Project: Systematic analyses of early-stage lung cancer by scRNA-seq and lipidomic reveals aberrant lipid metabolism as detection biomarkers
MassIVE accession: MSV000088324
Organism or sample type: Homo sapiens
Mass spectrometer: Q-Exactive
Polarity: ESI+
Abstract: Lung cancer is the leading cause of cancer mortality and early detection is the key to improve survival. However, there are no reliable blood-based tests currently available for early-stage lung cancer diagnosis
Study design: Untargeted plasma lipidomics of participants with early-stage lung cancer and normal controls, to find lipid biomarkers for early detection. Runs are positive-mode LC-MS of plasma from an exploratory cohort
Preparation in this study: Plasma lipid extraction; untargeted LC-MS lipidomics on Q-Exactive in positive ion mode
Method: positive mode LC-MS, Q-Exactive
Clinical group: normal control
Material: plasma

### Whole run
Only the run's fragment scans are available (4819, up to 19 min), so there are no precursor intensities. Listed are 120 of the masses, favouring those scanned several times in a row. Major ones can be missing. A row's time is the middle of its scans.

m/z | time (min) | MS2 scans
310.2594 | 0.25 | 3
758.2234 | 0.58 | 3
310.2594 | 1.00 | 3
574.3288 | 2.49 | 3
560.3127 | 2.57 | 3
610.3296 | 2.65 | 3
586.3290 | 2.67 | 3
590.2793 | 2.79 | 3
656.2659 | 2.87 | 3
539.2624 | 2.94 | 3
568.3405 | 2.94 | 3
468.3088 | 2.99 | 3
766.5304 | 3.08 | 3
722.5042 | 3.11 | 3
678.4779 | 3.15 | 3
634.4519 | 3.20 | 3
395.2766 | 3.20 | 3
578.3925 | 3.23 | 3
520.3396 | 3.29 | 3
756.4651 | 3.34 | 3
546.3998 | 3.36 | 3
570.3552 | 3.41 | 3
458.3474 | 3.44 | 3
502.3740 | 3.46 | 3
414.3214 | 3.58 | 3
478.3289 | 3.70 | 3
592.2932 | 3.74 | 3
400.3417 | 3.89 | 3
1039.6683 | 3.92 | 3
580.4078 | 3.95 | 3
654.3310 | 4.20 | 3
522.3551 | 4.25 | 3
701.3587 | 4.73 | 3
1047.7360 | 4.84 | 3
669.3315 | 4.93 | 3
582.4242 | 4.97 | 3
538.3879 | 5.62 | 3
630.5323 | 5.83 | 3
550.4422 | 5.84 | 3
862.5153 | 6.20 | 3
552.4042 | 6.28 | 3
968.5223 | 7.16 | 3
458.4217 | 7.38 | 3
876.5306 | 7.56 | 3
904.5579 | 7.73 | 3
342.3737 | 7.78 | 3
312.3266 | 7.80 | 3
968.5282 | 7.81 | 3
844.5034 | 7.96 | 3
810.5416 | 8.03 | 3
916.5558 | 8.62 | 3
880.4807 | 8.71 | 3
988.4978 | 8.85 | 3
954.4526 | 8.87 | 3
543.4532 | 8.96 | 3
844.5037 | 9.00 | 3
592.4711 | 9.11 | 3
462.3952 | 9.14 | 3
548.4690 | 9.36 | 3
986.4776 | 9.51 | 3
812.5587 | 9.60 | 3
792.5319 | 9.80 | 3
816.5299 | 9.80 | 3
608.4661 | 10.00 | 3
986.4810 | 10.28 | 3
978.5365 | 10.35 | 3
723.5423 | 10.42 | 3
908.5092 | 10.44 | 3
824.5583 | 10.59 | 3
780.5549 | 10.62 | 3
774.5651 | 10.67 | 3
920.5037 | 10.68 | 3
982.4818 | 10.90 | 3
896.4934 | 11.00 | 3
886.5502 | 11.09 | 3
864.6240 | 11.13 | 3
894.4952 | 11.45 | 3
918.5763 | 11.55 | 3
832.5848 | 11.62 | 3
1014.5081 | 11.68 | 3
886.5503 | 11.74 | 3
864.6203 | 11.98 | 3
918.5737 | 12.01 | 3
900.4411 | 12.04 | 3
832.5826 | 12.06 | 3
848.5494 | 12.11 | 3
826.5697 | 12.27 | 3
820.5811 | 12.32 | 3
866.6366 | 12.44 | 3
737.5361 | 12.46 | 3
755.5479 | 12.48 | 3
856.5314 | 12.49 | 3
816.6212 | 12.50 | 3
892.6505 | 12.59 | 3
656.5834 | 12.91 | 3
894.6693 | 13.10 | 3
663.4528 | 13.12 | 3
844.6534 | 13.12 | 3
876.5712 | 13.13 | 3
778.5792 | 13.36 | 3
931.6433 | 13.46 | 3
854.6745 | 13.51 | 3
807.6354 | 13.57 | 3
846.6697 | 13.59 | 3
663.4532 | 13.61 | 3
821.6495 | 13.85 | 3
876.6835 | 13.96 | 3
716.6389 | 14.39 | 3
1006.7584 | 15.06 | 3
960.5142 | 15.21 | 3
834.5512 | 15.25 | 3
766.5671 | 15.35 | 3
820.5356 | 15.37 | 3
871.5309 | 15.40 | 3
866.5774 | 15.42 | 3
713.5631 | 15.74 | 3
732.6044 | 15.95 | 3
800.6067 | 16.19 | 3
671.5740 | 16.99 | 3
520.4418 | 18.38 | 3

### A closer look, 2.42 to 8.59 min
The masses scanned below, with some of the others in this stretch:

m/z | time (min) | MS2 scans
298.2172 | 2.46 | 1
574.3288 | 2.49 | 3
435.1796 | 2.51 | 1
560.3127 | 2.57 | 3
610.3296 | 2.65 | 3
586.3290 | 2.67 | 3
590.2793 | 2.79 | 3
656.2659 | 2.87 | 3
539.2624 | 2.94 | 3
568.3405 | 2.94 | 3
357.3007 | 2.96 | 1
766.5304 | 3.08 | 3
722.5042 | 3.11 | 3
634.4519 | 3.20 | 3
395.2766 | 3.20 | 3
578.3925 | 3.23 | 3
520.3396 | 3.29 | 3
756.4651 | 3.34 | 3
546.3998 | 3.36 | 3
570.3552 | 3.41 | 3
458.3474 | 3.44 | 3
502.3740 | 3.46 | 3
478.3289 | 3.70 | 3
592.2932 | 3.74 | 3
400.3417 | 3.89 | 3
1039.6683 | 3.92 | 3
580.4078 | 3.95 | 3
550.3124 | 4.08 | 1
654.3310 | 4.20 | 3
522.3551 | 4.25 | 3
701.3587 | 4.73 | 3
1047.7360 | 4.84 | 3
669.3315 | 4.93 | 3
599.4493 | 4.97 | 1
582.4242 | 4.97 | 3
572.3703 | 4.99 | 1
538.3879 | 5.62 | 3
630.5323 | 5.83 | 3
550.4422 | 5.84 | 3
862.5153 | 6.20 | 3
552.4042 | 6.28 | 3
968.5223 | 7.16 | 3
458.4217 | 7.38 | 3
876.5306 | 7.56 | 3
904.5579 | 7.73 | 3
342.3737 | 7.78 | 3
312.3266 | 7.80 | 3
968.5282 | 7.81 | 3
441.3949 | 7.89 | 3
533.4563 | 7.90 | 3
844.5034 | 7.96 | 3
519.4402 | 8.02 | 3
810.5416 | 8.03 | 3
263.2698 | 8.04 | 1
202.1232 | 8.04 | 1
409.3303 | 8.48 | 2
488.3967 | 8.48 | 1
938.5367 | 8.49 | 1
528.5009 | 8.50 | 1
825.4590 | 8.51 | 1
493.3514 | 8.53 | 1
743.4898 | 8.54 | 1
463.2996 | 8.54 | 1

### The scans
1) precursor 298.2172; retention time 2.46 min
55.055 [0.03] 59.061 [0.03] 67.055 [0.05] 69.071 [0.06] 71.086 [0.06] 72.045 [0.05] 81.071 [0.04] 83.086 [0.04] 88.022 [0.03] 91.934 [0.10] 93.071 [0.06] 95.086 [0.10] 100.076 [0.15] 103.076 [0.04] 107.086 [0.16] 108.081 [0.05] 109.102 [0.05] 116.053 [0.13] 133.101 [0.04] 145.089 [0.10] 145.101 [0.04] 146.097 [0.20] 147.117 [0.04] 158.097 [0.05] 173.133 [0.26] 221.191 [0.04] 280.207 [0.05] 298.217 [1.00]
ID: Ion formula C20H28NO+; adduct and structure open. Estimated probability 0.98.
Peaks: 55.055 C4H7+; 67.055 C5H7+; 69.071 C5H9+; 71.086 C5H11+; 72.045 C3H6NO+; 81.071 C6H9+; 83.086 C6H11+; 93.071 C7H9+; 95.086 C7H11+; 100.076 C5H10NO+; 107.086 C8H11+; 108.081 C7H10N+; 109.102 C8H13+; 133.101 C10H13+; 145.101 C11H13+; 146.097 C10H12N+; 147.117 C11H15+; 158.097 C11H12N+; 173.133 C13H17+; 221.191 C15H25O+ loss of C5H3N; 280.207 C20H26N+ loss of H2O; 298.217 precursor

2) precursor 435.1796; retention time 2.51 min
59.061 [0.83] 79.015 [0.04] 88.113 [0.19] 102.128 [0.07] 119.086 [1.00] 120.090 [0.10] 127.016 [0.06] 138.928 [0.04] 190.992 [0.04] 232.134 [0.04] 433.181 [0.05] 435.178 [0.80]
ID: Tentative composition C24H28NaO6+. Another ion of the same compound would help confirm this.

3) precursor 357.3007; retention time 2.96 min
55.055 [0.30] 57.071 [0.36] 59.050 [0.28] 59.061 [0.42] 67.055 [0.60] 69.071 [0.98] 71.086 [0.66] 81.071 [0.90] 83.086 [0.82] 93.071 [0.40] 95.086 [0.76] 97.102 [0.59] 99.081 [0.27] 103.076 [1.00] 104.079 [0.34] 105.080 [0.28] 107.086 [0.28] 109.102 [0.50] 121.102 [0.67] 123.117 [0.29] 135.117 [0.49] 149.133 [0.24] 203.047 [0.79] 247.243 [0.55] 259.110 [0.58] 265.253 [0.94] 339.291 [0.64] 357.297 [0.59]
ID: Formula C21H40O4 ([M+H]+), rings plus double bonds: 2. No structure assigned.
Peaks: 55.055 C4H7+; 57.071 C4H9+; 59.050 C3H7O+; 67.055 C5H7+; 69.071 C5H9+; 71.086 C5H11+; 81.071 C6H9+; 83.086 C6H11+; 93.071 C7H9+; 95.086 C7H11+; 97.102 C7H13+; 99.081 C6H11O+; 103.076 C5H11O2+; 107.086 C8H11+; 109.102 C8H13+; 121.102 C9H13+; 123.117 C9H15+; 135.117 C10H15+; 149.133 C11H17+; 247.243 C18H31+; 265.253 C18H33O+ loss of C3H8O3; 339.291 C21H39O3+ loss of H2O

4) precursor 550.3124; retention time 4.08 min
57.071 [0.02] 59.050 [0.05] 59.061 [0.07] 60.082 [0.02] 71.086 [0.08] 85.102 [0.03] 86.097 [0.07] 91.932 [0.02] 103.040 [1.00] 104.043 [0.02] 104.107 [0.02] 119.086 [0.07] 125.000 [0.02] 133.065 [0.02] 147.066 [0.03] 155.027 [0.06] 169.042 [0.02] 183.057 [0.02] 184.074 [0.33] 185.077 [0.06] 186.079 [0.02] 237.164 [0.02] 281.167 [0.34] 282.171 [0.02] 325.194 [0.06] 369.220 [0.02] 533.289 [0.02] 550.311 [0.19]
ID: Ion C23H45ClN7O6+; neutral C23H44ClN7O6, RDBE 5; structure open.
Peaks: 59.050 C3H7O+; 59.061 C2H7N2+; 71.086 C5H11+; 86.097 C5H12N+; 103.040 C4H7O3+; 119.086 C9H11+; 155.027 C8H8ClO+; 550.311 precursor

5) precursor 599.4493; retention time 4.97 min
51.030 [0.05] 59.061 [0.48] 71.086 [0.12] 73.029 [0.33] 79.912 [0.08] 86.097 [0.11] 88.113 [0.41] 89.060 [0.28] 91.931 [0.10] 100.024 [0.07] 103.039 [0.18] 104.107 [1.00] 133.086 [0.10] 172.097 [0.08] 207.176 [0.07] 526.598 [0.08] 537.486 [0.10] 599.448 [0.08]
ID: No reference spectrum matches. Tentative formulas, best first: C29H63N2O10+ 0.59. Under C29H63N2O10+: assigned product ions: 207.176 C14H23O+, 172.097 C8H14NO3+, 133.086 C6H13O3+, 104.107 C5H14NO+, 103.039 C4H7O3+, 89.060 C4H9O2+, 88.113 C5H14N+, 86.097 C5H12N+, 73.029 C3H5O2+, 71.086 C5H11+, 59.061 C2H7N2+.

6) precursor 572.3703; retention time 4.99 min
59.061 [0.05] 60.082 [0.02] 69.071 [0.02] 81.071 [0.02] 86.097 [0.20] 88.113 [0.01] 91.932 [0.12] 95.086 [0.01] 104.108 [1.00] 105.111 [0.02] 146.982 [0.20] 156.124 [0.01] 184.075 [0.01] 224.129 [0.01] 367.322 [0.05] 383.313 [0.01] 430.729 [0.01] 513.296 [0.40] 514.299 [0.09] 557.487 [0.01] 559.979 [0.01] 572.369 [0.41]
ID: Ion formula C28H56NNaO7P+; adduct and structure open. Estimated probability 0.99.
Peaks: 86.097 C5H12N+; 104.108 C5H14NO+; 146.982 C2H5NaO4P+; 513.296 C25H47NaO7P+ loss of C3H9N; 572.369 precursor

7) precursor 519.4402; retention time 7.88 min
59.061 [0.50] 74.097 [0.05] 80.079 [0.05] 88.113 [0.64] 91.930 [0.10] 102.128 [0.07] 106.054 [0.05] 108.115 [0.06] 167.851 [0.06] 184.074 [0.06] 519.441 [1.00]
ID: Ion formula C31H60NaO4+; adduct and structure open. Another ion of the same compound would help confirm this. Much of the strong signal is not assigned to this ion.

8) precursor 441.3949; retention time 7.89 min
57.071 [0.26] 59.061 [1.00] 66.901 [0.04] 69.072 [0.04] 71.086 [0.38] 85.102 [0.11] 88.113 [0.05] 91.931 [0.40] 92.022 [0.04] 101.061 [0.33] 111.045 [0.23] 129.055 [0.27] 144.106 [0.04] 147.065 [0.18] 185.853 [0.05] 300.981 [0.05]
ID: Ion C27H53O4+, likely [M+H]+ of C27H52O4; structure open. Estimated probability 0.88.
Possible structures for C27H52O4 [M+H]+ (probability): CCCCCCCCCCCCCOC(=O)CCCCC(=O)OCCCCCCCC (in silico) 14%; other 86%
Peaks: 57.071 C4H9+; 71.086 C5H11+; 85.102 C6H13+; 101.061 C5H9O2+; 111.045 C6H7O2+; 129.055 C6H9O3+; 147.065 C6H11O4+

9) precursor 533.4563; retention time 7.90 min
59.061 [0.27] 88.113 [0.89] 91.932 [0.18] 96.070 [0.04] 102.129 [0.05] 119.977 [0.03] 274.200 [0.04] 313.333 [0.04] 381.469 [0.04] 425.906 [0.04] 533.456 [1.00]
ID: Ion formula C32H62NaO4+; adduct and structure open. Another ion of the same compound would help confirm this. Much of the strong signal is not assigned to this ion.

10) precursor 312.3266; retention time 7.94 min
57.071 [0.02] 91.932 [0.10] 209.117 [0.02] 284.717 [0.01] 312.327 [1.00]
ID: Ion formula C20H42NO+; adduct and structure open. This scan alone may not settle the call.

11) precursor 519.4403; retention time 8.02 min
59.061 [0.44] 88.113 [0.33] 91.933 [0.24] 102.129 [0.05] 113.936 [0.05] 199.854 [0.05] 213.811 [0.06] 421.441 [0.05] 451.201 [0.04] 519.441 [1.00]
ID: Ion formula C31H60NaO4+; adduct and structure open. Another ion of the same compound would help confirm this.

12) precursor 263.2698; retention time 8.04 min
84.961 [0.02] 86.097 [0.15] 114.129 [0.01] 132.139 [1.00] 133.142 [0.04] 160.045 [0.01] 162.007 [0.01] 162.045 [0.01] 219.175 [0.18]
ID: Tentative composition C14H35N2O2+. Estimated probability 0.78.
Peaks: 86.097 C5H12N+; 132.139 C7H18NO+

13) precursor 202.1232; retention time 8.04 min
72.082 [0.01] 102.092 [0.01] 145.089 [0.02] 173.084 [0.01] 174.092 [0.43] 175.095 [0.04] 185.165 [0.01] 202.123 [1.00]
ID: Tentatively 6-ethoxy-2,4-dimethylquinoline, CCOc1ccc2nc(C)cc(C)c2c1 (C13H15NO, [M+H]+). Estimated probability 0.66.
Possible structures for C13H15NO [M+H]+ (probability): 6-ethoxy-2,4-dimethylquinoline, CCOc1ccc2nc(C)cc(C)c2c1 66%; other 34%
Peaks: 174.092 C11H12NO+ loss of C2H4; 202.123 precursor

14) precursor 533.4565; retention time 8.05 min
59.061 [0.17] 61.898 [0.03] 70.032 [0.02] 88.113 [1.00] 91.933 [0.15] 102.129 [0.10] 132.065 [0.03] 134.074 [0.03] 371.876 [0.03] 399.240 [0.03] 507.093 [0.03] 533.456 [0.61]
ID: Ion formula C32H62NaO4+; adduct and structure open. Another ion of the same compound would help confirm this. Much of the strong signal is not assigned to this ion.

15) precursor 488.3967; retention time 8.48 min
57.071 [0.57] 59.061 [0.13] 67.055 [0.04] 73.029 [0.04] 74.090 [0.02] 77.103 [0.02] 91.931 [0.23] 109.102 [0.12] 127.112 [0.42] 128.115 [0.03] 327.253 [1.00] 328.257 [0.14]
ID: Tentative composition C27H54NO6+.
Peaks: 57.071 C4H9+; 73.029 C3H5O2+; 109.102 C8H13+; 127.112 C8H15O+; 327.253 C19H35O4+

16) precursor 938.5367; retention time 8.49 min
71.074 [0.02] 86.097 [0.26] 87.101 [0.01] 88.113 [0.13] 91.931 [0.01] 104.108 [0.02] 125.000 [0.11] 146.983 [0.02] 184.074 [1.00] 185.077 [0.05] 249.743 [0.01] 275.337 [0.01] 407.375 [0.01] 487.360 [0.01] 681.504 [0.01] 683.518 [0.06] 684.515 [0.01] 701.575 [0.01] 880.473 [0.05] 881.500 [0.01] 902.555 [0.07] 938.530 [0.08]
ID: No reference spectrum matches. No confident formula. Fragments with one fitting formula: 88.113 C5H14N+, 86.097 C5H12N+.

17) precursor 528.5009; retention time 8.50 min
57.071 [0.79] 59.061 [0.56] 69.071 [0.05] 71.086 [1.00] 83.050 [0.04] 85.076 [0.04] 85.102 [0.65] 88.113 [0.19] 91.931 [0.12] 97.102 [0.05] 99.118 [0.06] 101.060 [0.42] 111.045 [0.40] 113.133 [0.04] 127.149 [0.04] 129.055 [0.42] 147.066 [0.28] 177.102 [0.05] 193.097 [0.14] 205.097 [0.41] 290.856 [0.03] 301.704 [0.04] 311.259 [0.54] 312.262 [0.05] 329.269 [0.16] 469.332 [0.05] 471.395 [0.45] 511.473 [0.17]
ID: Ion C32H66NO4+, likely [M+NH4]+ of C32H62O4; structure open. Estimated probability 0.88.
Possible structures for C32H62O4 [M+NH4]+ (probability): bis(11-methyldodecyl) hexanedioate, CC(C)CCCCCCCCCCOC(=O)CCCCC(=O)OCCCCCCCCCCC(C)C 16%; ditridecyl hexanedioate, CCCCCCCCCCCCCOC(=O)CCCCC(=O)OCCCCCCCCCCCCC 12%; other 72%
Peaks: 57.071 C4H9+; 69.071 C5H9+; 71.086 C5H11+; 85.102 C6H13+; 97.102 C7H13+; 99.118 C7H15+; 101.060 C5H9O2+; 111.045 C6H7O2+; 113.133 C8H17+; 129.055 C6H9O3+; 147.066 C6H11O4+; 329.269 C19H37O4+; 511.473 C32H63O4+ loss of NH3

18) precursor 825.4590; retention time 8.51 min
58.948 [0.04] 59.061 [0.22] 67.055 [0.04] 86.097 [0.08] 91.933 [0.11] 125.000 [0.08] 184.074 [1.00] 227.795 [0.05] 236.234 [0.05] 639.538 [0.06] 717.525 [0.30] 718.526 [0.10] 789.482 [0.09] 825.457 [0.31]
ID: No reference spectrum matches. No confident formula. Fragments with one fitting formula: 86.097 C5H12N+, 59.061 C2H7N2+.

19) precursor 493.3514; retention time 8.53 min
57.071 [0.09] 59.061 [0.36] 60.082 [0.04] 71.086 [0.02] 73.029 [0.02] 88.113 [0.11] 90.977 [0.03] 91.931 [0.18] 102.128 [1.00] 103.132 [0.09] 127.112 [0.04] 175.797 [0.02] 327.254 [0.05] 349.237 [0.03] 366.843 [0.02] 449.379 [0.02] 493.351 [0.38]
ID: Ion formula C27H50NaO6+; adduct and structure open. Much of the strong signal is not assigned to this ion.

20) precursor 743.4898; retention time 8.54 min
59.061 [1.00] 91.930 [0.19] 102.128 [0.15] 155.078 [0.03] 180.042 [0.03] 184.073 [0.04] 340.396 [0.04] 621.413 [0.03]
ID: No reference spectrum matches. No confident formula. Fragments with one fitting formula: 102.128 C6H16N+, 59.061 C2H7N2+.

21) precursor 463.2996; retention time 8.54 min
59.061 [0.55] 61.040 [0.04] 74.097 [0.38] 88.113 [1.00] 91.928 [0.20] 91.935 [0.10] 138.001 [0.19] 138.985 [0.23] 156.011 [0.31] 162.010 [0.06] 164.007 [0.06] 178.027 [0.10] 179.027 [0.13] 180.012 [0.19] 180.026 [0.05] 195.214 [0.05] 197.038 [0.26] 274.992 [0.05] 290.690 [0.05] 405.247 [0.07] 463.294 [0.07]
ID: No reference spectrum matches. Tentative formulas, best first: C26H43N2O3S+ 0.26. Fragments with one fitting formula: 88.113 C5H14N+, 74.097 C4H12N+, 59.061 C2H7N2+.

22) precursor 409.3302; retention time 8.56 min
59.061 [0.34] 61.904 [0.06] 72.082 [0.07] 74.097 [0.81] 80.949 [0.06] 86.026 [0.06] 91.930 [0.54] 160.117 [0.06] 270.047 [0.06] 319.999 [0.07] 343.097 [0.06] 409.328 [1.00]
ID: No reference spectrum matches. No confident formula. Fragments with one fitting formula: 74.097 C4H12N+, 72.082 C4H10N+, 59.061 C2H7N2+.

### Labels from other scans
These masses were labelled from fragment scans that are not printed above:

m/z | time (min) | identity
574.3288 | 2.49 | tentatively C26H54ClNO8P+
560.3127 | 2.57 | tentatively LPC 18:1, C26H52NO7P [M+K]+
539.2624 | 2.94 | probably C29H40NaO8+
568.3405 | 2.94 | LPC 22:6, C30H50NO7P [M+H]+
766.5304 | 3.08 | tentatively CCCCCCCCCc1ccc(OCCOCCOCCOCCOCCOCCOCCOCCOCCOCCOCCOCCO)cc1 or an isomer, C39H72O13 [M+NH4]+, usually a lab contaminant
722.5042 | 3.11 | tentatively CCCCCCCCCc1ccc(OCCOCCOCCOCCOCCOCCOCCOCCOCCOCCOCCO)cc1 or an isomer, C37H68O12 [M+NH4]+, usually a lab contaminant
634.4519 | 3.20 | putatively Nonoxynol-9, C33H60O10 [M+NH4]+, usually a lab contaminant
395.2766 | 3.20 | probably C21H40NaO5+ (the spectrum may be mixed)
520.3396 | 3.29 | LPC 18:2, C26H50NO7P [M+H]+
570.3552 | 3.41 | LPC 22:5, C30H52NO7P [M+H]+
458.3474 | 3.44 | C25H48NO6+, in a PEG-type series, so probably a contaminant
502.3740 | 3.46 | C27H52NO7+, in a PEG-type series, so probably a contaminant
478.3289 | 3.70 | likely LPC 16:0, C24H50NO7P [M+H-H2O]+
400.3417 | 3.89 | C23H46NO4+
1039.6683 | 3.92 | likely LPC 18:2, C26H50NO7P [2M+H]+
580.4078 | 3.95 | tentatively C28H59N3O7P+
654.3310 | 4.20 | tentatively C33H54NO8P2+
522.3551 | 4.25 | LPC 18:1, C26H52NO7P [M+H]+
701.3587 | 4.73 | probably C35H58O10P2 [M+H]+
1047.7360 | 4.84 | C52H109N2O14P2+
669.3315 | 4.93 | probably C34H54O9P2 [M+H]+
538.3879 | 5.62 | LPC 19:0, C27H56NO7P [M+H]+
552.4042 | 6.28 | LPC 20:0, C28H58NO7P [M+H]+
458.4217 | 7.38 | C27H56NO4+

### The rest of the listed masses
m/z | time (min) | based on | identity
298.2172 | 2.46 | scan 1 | C20H28NO+
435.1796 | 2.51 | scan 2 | tentatively C24H28NaO6+
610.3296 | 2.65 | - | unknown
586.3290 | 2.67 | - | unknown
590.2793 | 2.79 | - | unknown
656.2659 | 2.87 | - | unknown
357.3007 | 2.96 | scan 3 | probably C21H40O4 [M+H]+
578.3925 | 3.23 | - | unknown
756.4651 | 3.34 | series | likely an ethoxylated polymer, in a series 44.026 Da apart in neutral mass
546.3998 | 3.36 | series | likely an ethoxylated polymer, in a series 44.026 Da apart in neutral mass
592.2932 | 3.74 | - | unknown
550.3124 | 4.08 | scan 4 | C23H45ClN7O6+
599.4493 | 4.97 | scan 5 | unknown
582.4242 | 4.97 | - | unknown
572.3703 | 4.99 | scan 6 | C28H56NNaO7P+
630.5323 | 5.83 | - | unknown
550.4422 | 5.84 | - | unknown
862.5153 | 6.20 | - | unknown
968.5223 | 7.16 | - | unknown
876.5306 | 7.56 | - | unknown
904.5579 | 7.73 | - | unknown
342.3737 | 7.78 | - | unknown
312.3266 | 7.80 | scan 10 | probably C20H42NO+
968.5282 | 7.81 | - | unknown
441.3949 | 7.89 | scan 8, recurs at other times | probably C27H52O4 [M+H]+ (perhaps background, or a peak's tail)
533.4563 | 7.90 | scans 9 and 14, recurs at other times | probably C32H62NaO4+ (the spectrum may be mixed) (perhaps background, or a peak's tail)
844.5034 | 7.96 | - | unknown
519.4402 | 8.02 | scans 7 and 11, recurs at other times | probably C31H60NaO4+ (the spectrum may be mixed) (perhaps background, or a peak's tail)
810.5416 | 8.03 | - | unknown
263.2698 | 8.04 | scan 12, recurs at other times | tentatively C14H35N2O2+ (perhaps background, or a peak's tail)
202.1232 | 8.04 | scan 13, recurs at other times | tentatively 6-ethoxy-2,4-dimethylquinoline, C13H15NO [M+H]+ (perhaps background, or a peak's tail)
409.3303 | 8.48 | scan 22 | unknown
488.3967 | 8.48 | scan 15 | tentatively C27H54NO6+
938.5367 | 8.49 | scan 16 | unknown
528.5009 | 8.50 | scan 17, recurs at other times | probably C32H62O4 [M+NH4]+ (perhaps background, or a peak's tail)
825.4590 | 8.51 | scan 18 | unknown
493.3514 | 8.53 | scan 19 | probably C27H50NaO6+ (the spectrum may be mixed)
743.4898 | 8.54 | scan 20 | unknown
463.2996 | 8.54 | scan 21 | unknown